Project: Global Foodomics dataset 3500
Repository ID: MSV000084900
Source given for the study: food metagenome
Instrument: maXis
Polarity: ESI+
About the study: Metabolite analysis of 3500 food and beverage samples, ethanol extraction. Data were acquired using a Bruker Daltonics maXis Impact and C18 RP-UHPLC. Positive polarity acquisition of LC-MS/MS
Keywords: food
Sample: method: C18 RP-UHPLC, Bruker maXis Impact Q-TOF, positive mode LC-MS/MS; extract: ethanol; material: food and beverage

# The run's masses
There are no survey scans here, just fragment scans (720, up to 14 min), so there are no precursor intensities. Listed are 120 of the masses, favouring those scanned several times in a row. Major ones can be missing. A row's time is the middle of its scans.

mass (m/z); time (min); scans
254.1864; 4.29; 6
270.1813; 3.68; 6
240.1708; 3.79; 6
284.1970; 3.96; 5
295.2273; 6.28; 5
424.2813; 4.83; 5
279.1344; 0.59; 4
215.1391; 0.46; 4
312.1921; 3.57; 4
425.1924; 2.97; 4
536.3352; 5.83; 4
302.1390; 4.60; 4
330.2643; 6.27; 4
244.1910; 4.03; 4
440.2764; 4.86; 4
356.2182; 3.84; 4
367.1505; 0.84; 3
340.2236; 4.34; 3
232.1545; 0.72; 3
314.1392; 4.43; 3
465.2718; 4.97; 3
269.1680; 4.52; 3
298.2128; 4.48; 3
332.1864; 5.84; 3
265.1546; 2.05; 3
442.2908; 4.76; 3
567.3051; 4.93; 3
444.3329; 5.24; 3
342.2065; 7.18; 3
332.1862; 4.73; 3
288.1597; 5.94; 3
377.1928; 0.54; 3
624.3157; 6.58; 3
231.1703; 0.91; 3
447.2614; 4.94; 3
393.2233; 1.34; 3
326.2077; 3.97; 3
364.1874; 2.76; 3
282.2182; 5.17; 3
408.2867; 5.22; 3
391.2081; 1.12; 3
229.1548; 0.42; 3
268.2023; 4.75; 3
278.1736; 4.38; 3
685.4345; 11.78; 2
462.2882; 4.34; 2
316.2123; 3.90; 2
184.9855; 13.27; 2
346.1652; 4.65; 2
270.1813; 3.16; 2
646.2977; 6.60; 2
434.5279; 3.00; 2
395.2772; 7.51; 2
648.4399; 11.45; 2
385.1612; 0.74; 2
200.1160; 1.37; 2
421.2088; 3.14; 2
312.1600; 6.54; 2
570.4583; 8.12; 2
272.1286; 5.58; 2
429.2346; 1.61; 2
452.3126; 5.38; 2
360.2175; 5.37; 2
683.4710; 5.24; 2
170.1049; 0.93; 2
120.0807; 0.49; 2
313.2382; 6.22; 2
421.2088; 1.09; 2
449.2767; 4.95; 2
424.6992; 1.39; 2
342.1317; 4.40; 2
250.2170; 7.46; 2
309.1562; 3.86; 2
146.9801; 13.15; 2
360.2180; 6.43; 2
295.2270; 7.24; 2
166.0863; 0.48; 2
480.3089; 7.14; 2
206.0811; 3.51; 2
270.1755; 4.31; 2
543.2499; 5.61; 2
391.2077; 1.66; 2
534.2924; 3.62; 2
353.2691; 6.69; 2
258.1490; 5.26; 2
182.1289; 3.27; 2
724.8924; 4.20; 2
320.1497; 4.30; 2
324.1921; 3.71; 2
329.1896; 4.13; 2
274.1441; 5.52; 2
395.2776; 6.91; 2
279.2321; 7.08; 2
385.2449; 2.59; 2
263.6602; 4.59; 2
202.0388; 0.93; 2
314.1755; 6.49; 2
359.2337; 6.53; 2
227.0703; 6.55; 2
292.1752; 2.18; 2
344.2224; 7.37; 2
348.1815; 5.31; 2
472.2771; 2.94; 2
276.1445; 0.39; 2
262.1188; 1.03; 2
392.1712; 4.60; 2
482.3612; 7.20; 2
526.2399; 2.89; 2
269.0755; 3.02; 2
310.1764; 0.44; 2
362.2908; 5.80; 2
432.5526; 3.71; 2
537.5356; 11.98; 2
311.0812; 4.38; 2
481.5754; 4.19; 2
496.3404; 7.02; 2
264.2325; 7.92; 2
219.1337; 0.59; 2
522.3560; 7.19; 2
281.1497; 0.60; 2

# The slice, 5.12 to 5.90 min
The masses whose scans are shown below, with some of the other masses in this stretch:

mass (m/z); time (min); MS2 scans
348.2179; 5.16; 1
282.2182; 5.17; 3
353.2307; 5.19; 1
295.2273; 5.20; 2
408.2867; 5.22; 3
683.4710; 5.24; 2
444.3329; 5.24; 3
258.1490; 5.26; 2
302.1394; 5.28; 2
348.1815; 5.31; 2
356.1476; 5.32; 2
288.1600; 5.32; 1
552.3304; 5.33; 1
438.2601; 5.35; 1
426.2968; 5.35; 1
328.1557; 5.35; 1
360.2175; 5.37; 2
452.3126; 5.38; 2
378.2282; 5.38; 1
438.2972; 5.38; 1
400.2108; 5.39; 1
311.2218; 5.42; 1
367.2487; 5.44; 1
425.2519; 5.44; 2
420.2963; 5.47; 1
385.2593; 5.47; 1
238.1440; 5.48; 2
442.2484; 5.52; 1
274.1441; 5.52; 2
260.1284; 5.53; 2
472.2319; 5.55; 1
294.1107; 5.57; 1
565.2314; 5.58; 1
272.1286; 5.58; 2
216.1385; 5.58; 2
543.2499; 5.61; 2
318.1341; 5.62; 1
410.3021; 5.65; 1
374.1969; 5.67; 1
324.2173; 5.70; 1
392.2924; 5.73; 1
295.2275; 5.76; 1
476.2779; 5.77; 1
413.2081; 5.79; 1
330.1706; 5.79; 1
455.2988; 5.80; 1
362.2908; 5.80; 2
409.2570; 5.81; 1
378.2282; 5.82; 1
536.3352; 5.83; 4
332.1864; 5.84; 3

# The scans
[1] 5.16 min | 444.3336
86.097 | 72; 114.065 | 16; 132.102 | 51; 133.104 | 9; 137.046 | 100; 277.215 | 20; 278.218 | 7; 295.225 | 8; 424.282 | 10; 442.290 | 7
Formula candidates: C25H42N5O2+ 0.16. Low-mass fragments fit 137.046 C5H5N4O+, 132.102 C6H14NO2+, 86.097 C5H12N+.

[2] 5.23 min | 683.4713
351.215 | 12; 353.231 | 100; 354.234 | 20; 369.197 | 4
Ion formula probably C36H68NaO10+. Confidence 0.52.
Fragment ions: 353.231 = C18H34NaO5+

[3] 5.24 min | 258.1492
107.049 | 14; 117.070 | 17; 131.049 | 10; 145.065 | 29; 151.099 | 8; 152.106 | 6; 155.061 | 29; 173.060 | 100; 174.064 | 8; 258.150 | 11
The ion is C16H20NO2+. Confidence 1.00.
Fragment ions: 258.150 = C16H20NO2+ precursor; 173.060 = C11H9O2+ loss of C5H11N; 152.106 = C9H14NO+ loss of C7H6O; 145.065 = C10H9O+ loss of C6H11NO; 131.049 = C9H7O+ loss of C7H13NO; 117.070 = C9H9+ loss of C7H11NO2; 107.049 = C7H7O+ loss of C9H13NO

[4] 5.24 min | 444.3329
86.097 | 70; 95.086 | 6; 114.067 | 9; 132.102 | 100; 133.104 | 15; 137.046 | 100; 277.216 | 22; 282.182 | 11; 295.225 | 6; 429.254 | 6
Low-mass fragments fit 137.046 C5H5N4O+, 132.102 C6H14NO2+, 95.086 C7H11+, 86.097 C5H12N+.

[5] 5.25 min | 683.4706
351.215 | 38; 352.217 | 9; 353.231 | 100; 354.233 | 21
Ion formula probably C36H68NaO10+. Confidence 0.52.

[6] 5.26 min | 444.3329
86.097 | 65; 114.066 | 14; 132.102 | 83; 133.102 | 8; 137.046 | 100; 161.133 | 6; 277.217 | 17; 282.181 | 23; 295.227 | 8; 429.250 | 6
Low-mass fragments fit 137.046 C5H5N4O+, 132.102 C6H14NO2+, 114.066 C4H8N3O+, 86.097 C5H12N+.

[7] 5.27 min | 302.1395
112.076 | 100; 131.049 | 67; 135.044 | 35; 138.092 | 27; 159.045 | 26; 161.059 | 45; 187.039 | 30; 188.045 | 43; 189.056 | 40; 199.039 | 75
Ion formula probably C17H20NO4+. May be an in-source fragment. Confidence 0.64.
Fragment ions: 199.039 = C12H7O3+ loss of C5H13NO; 187.039 = C11H7O3+ loss of C6H13NO; 161.059 = C10H9O2+ loss of C7H11NO2; 135.044 = C8H7O2+ loss of C9H13NO2; 131.049 = C9H7O+ loss of C8H13NO3; 112.076 = C6H10NO+ loss of C11H10O3

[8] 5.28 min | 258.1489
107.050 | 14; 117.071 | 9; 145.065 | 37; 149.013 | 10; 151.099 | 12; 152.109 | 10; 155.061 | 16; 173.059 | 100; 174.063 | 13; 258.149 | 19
[M+H]+ of C16H19NO2; best candidate, uncertain: Coumaperine, O=C(C=CC=Cc1ccc(O)cc1)N1CCCCC1. A better scan would help confirm this. Confidence 0.59.
Possible structures for C16H19NO2 [M+H]+ (probability): 59% Coumaperine, O=C(C=CC=Cc1ccc(O)cc1)N1CCCCC1; 41% none of these
Fragment ions: 258.149 = C16H20NO2+ precursor; 173.059 = C11H9O2+ loss of C5H11N; 151.099 = C9H13NO+•; 145.065 = C10H9O+ loss of C6H11NO; 117.071 = C9H9+ loss of C7H11NO2; 107.050 = C7H7O+ loss of C9H13NO

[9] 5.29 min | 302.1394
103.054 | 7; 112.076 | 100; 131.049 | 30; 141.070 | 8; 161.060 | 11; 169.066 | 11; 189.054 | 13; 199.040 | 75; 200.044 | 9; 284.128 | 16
Level 2: C17H19NO4 | [M+H]+ | O=C(C1OC1C=Cc1ccc2c(c1)OCO2)N1CCCCC1 Stereochemistry is not determined. Belongs to Benzodioxoles.
Fragment ions: 284.128 = C17H18NO3+ loss of H2O; 199.040 = C12H7O3+ loss of C5H13NO; 189.054 = C11H9O3+ (piece *C1OC1C=Cc1ccc2c(c1)OCO2); 161.060 = C10H9O2+ loss of C7H11NO2; 131.049 = C9H7O+ loss of C8H13NO3; 112.076 = C6H10NO+ (piece *C(=O)N1CCCCC1); 103.054 = C8H7+ loss of C9H13NO4

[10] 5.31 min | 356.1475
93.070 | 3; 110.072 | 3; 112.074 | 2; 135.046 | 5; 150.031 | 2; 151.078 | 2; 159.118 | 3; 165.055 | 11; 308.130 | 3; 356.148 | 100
Ion formula probably C18H23NNaO5+. Confidence 0.60.
Fragment ions: 356.148 = C18H23NNaO5+ precursor; 165.055 = C9H9O3+ loss of C9H14NNaO2; 150.031 = C9H5NNa+; 112.074 = C4H11NNaO+; 93.070 = C7H9+

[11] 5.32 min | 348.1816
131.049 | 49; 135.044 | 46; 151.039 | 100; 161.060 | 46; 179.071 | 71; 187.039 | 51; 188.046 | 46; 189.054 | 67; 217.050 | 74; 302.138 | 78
C19H26NO5+; most likely C19H25NO5 as [M+H]+. No structure assigned. Confidence 0.76.
Possible structures for C19H25NO5 [M+H]+ (probability): 13% CCOC(c1ccc2c(c1)OCO2)C(O)C=CC(=O)N1CCCCC1 (in silico); 87% none of these
Fragment ions: 302.138 = C17H20NO4+ loss of C2H6O; 217.050 = C12H9O4+ loss of C7H17NO; 189.054 = C11H9O3+ loss of C8H17NO2; 188.046 = C11H8O3+•; 187.039 = C11H7O3+ loss of C8H19NO2; 179.071 = C10H11O3+ loss of C9H15NO2; 161.060 = C10H9O2+ loss of C9H17NO3; 151.039 = C8H7O3+ loss of C11H19NO2; 135.044 = C8H7O2+; 131.049 = C9H7O+

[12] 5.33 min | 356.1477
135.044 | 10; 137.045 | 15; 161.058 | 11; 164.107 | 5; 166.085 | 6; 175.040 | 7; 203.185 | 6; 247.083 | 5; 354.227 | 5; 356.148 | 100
Ion formula probably C18H23NNaO5+. This ion alone may not settle the call. Confidence 0.80.
Fragment ions: 356.148 = C18H23NNaO5+ precursor; 247.083 = C13H13NO4+•; 175.040 = C10H7O3+ loss of C8H16NNaO2; 166.085 = C9H12NO2+ loss of C9H11NaO3; 164.107 = C10H14NO+ loss of C8H9NaO4; 137.045 = C4H9O5+; 135.044 = C8H7O2+

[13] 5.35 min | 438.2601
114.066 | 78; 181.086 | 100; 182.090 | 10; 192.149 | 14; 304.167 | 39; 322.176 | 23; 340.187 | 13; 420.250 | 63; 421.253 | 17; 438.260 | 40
Ion formula probably C22H36N3O6+. Confidence 0.87.
Fragment ions: 438.260 = C22H36N3O6+ precursor; 420.250 = C22H34N3O5+ loss of H2O; 340.187 = C16H26N3O5+ loss of C6H10O; 322.176 = C16H24N3O4+ loss of C6H12O2; 192.149 = C11H18N3+; 181.086 = C10H13O3+; 114.066 = C4H8N3O+

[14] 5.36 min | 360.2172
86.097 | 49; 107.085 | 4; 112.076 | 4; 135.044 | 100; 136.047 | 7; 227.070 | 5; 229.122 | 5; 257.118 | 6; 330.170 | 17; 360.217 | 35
The ion is C21H30NO4+. Confidence 1.00. Likely class: Benzodioxoles.
Fragment ions: 360.217 = C21H30NO4+ precursor; 330.170 = C19H24NO4+ loss of C2H6; 229.122 = C15H17O2+ loss of C6H13NO2; 135.044 = C8H7O2+; 107.085 = C8H11+; 86.097 = C5H12N+

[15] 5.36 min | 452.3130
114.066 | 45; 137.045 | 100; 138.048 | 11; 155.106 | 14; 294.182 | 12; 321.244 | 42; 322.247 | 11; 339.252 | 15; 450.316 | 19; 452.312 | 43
Low-mass fragments fit 155.106 C9H15O2+, 114.066 C4H8N3O+.

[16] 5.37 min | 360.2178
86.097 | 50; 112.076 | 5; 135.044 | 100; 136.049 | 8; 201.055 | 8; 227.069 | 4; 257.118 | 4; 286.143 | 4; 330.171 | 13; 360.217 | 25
The ion is C21H30NO4+. Confidence 1.00. Likely class: Benzodioxoles.
Fragment ions: 360.217 = C21H30NO4+ precursor; 330.171 = C19H24NO4+ loss of C2H6; 257.118 = C16H17O3+ loss of C5H13NO; 135.044 = C8H7O2+; 112.076 = C6H10NO+; 86.097 = C5H12N+

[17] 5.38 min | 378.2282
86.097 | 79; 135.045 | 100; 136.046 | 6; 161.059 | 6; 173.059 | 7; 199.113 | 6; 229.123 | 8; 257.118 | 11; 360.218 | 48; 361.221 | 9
C21H32NO5+; most likely C21H31NO5 as [M+H]+. No structure assigned. Confidence 0.98. Likely class: Benzodioxoles.
Possible structures for C21H31NO5 [M+H]+ (probability): 19% O=C(CCCCCCC(O)C(O)c1ccc2c(c1)OCO2)N1CCCCC1 (in silico); 81% none of these
Fragment ions: 360.218 = C21H30NO4+ loss of H2O; 229.123 = C15H17O2+ loss of C6H15NO3; 173.059 = C11H9O2+; 161.059 = C10H9O2+; 135.045 = C8H7O2+; 86.097 = C5H12N+

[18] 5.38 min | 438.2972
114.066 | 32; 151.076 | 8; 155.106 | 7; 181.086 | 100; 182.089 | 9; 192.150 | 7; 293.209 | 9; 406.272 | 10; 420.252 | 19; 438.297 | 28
Low-mass fragments fit 155.106 C9H15O2+, 114.066 C4H8N3O+.

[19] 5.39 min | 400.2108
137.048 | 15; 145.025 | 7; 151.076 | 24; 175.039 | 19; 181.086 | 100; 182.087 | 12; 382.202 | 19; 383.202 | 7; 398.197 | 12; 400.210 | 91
Elutes with scan 17, and together they fit one molecule, C21H31NO5, as [M+H]+ there and [M+Na]+ here. The ion is then C21H31NNaO5+.
Fragment ions: 400.210 = C21H31NNaO5+ precursor; 181.086 = C10H13O3+; 175.039 = C10H7O3+; 151.076 = C9H11O2+; 137.048 = C7H7NO2+•

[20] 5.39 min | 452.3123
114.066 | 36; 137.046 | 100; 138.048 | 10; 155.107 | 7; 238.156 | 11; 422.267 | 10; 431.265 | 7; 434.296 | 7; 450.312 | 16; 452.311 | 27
Low-mass fragments fit 155.107 C9H15O2+, 137.046 C5H5N4O+, 114.066 C4H8N3O+.

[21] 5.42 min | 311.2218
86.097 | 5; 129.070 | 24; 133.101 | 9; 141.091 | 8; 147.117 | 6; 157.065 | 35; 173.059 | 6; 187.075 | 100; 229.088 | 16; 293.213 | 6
Ion formula probably C18H31O4+. Some main peaks are unassigned, so the spectrum may be mixed.

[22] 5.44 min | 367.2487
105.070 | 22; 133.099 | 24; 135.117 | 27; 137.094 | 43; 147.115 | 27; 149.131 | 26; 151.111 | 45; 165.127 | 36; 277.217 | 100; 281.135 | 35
Ion formula probably C21H35O5+.

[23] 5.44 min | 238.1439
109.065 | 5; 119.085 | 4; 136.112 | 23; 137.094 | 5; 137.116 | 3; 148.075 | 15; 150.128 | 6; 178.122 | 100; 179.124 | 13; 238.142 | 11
C13H20NO3+; most likely C13H19NO3 as [M+H]+. No structure assigned. Confidence 0.85.
Fragment ions: 238.142 = C13H20NO3+ precursor; 178.122 = C11H16NO+ loss of C2H4O2; 150.128 = C10H16N+ loss of C3H4O3; 148.075 = C9H10NO+ loss of C4H10O2; 136.112 = C9H14N+ loss of C4H6O3; 109.065 = C7H9O+ loss of C6H11NO2

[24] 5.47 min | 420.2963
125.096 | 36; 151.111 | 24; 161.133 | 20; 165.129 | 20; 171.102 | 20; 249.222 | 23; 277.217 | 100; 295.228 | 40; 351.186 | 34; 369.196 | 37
Low-mass fragments fit 171.102 C9H15O3+, 161.133 C12H17+, 125.096 C8H13O+.

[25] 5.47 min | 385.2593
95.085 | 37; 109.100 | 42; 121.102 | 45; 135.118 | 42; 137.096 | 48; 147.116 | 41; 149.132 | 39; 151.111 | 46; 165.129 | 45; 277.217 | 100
Ion formula probably C21H37O6+. This ion alone may not settle the call. Confidence 0.51.
Fragment ions: 151.111 = C10H15O+; 149.132 = C11H17+; 147.116 = C11H15+; 137.096 = C9H13O+; 121.102 = C9H13+; 109.100 = C8H13+; 95.085 = C7H11+

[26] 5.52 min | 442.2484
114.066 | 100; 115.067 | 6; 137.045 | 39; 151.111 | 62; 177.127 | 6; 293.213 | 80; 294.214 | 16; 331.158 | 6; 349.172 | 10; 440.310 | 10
Low-mass fragments fit 114.066 C4H8N3O+.

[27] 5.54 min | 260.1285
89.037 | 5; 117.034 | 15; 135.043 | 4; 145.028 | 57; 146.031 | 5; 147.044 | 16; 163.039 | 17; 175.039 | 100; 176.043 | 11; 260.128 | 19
Putatively Ilepcimide (C15H17NO3, [M+H]+): O=C(C=Cc1ccc2c(c1)OCO2)N1CCCCC1 Regioisomers cannot be ruled out by MS2. Compound class: Cinnamic acids and derivatives.
Fragment ions: 260.128 = C15H18NO3+ precursor; 175.039 = C10H7O3+ (piece *C(=O)C=Cc1ccc2c(c1)OCO2); 163.039 = C9H7O3+ caffeoyl acylium; 147.044 = C9H7O2+ coumaroyl acylium; 145.028 = C9H5O2+ loss of C6H13NO; 135.043 = C8H7O2+ loss of C7H11NO; 117.034 = C8H5O+ loss of C7H13NO2

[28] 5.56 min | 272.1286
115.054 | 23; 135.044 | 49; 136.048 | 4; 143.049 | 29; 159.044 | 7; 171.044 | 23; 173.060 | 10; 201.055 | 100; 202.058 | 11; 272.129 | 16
Putatively Piperyline (C16H17NO3, [M+H]+): O=C(C=CC=Cc1ccc2c(c1)OCO2)N1CCCC1 Isomers are not excluded. (Organoheterocyclic compounds / Benzodioxoles).
Fragment ions: 272.129 = C16H18NO3+ precursor; 201.055 = C12H9O3+ (piece *C(=O)C=CC=Cc1ccc2c(c1)OCO2); 173.060 = C11H9O2+ (piece *C=CC=Cc1ccc2c(c1)OCO2); 171.044 = C11H7O2+ loss of C5H11NO; 159.044 = C10H7O2+ loss of C6H11NO; 143.049 = C10H7O+ loss of C6H11NO2; 135.044 = C8H7O2+ loss of C8H11NO; 115.054 = C9H7+ loss of C7H11NO3

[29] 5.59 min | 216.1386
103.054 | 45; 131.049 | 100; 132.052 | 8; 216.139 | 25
The ion is C14H18NO+. Confidence 1.00. Likely class: Cinnamic acids and derivatives.
Fragment ions: 216.139 = C14H18NO+ precursor; 131.049 = C9H7O+ loss of C5H11N; 103.054 = C8H7+ loss of C6H11NO

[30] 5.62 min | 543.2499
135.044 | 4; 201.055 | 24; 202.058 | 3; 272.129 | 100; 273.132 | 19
Comes out with scan 28, and the two masses fit one molecule, C16H17NO3, as [M+H]+ there and [2M+H]+ here. So this ion is probably C32H35N2O6+.
Fragment ions: 272.129 = C16H18NO3+; 201.055 = C12H9O3+; 135.044 = C8H7O2+

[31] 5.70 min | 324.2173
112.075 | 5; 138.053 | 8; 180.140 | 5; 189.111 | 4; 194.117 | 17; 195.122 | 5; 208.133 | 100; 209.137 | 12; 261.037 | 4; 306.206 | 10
C18H30NO4+; most likely C18H29NO4 as [M+H]+. No structure assigned. Confidence 0.88.
Fragment ions: 306.206 = C18H28NO3+ loss of H2O; 208.133 = C12H18NO2+ loss of C6H12O2; 194.117 = C11H16NO2+ loss of C7H14O2; 112.075 = C6H10NO+

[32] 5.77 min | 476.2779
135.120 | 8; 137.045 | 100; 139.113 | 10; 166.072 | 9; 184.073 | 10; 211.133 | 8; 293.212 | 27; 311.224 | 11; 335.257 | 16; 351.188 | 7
Ion formula probably C23H43NO7P+. A better scan would help confirm this.

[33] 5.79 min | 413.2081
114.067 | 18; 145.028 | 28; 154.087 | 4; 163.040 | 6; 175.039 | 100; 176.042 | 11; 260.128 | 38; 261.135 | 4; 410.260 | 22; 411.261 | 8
C23H29N2O5+; most likely C23H28N2O5 as [M+H]+. No structure assigned. Confidence 0.80.
Fragment ions: 260.128 = C15H18NO3+ loss of C8H11NO2; 175.039 = C10H7O3+; 154.087 = C8H12NO2+; 145.028 = C9H5O2+

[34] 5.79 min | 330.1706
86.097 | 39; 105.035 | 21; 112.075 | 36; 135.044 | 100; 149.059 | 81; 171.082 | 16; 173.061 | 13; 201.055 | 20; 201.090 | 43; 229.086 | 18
C19H24NO4+; most likely C19H23NO4 as [M+H]+. No structure assigned. Confidence 0.77.
Fragment ions: 229.086 = C14H13O3+ loss of C5H11NO; 201.055 = C12H9O3+ loss of C7H15NO; 149.059 = C9H9O2+ loss of C10H15NO2; 135.044 = C8H7O2+ loss of C11H17NO2; 112.075 = C6H10NO+; 86.097 = C5H12N+

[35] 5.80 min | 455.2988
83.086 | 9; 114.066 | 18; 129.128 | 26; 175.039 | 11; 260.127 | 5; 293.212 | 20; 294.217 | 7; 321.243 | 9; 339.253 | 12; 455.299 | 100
Low-mass fragments fit 129.128 C8H17O+, 114.066 C4H8N3O+.

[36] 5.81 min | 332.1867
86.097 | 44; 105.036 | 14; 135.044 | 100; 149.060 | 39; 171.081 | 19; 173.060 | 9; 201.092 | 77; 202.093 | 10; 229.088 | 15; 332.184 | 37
The ion is C19H26NO4+. Confidence 0.99. Likely class: Benzodioxoles.
Fragment ions: 332.184 = C19H26NO4+ precursor; 201.092 = C13H13O2+ loss of C6H13NO2; 173.060 = C11H9O2+ loss of C8H17NO2; 171.081 = C12H11O+ loss of C7H15NO3; 149.060 = C9H9O2+ loss of C10H17NO2; 135.044 = C8H7O2+ loss of C11H19NO2; 86.097 = C5H12N+

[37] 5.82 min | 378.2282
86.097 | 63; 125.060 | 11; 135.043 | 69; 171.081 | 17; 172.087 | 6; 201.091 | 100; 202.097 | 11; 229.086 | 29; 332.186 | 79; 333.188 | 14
Losses from the precursor: C2H6O to 332.186. Low-mass fragments fit 125.060 C7H9O2+, 86.097 C5H12N+.

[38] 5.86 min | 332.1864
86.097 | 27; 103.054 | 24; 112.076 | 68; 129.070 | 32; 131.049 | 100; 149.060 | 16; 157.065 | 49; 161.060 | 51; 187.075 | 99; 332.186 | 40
The ion is C19H26NO4+. Confidence 0.99. Likely class: Benzodioxoles.
Fragment ions: 332.186 = C19H26NO4+ precursor; 187.075 = C12H11O2+ loss of C7H15NO2; 161.060 = C10H9O2+ loss of C9H17NO2; 157.065 = C11H9O+ loss of C8H17NO3; 149.060 = C9H9O2+ loss of C10H17NO2; 131.049 = C9H7O+; 129.070 = C10H9+; 112.076 = C6H10NO+; 103.054 = C8H7+; 86.097 = C5H12N+

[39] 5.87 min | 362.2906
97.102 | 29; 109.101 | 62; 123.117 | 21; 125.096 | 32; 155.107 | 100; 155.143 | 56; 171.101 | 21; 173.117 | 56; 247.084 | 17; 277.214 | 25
A weak lead: FA 19:1;O3, C19H36O5, [M+NH4]+. Confidence 0.64.
Fragment ions: 173.117 = C9H17O3+ loss of C10H23NO2; 171.101 = C9H15O3+; 155.143 = C10H19O+; 155.107 = C9H15O2+; 125.096 = C8H13O+; 123.117 = C9H15+; 109.101 = C8H13+; 97.102 = C7H13+

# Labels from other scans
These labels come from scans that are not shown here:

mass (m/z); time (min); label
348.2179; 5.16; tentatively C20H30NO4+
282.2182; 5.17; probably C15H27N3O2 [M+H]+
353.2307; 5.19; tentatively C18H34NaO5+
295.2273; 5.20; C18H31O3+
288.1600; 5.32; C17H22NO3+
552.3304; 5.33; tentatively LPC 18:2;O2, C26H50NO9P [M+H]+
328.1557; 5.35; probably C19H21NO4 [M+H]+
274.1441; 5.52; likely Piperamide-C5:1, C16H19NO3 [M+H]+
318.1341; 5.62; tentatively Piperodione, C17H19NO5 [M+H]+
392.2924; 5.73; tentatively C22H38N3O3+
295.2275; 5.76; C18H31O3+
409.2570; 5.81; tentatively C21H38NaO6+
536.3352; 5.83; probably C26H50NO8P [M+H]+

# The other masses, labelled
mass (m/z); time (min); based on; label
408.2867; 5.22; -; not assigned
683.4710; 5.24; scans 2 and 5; tentatively C36H68NaO10+
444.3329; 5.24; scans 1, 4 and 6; not assigned
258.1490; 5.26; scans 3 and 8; tentatively Coumaperine, C16H19NO2 [M+H]+
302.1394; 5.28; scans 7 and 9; putatively O=C(C1OC1C=Cc1ccc2c(c1)OCO2)N1CCCCC1, C17H19NO4 [M+H]+
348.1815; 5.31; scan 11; probably C19H25NO5 [M+H]+
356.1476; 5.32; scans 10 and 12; tentatively C18H23NNaO5+
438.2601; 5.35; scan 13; tentatively C22H36N3O6+
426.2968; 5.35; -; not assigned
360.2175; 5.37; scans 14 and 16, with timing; probably [M+H-H2O]+ of the molecule that gives 378.2282 (C21H31NO5)
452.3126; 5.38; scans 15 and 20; not assigned
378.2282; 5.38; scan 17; probably C21H31NO5 [M+H]+
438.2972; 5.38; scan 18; not assigned
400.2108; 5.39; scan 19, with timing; probably [M+Na]+ of the molecule that gives 378.2282 (C21H31NO5)
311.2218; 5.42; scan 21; tentatively C18H31O4+ (the spectrum may be mixed)
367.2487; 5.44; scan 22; tentatively C21H35O5+
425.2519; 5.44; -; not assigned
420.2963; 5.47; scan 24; not assigned
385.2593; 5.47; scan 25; tentatively C21H37O6+
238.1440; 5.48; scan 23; probably C13H19NO3 [M+H]+
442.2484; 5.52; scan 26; not assigned
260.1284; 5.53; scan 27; putatively Ilepcimide, C15H17NO3 [M+H]+
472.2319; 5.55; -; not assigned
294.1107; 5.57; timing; probably [M+Na]+ of the molecule that gives 272.1286 (putatively Piperyline)
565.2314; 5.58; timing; probably [2M+Na]+ of the molecule that gives 272.1286 (putatively Piperyline)
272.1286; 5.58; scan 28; putatively Piperyline, C16H17NO3 [M+H]+
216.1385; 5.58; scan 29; C14H18NO+
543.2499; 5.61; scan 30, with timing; probably [2M+H]+ of the molecule that gives 272.1286 (putatively Piperyline)
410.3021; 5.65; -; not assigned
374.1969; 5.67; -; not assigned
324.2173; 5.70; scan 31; probably C18H29NO4 [M+H]+
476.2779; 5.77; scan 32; tentatively C23H43NO7P+
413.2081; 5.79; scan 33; probably C23H28N2O5 [M+H]+
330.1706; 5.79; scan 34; probably C19H23NO4 [M+H]+
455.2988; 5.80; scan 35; not assigned
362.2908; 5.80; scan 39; tentatively FA 19:1;O3, C19H36O5 [M+NH4]+
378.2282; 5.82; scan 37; not assigned
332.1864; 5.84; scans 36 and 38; C19H26NO4+

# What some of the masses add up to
- At 5.38 min, 3 masses probably come from one molecule, C21H31NO5: 378.2282 [M+H]+, 400.2108 [M+Na]+ and 360.2175 [M+H-H2O]+.
- At 5.58 min, 4 masses probably come from one molecule, putatively Piperyline (C16H17NO3): 272.1286 [M+H]+, 294.1107 [M+Na]+, 543.2499 [2M+H]+ and 565.2314 [2M+Na]+.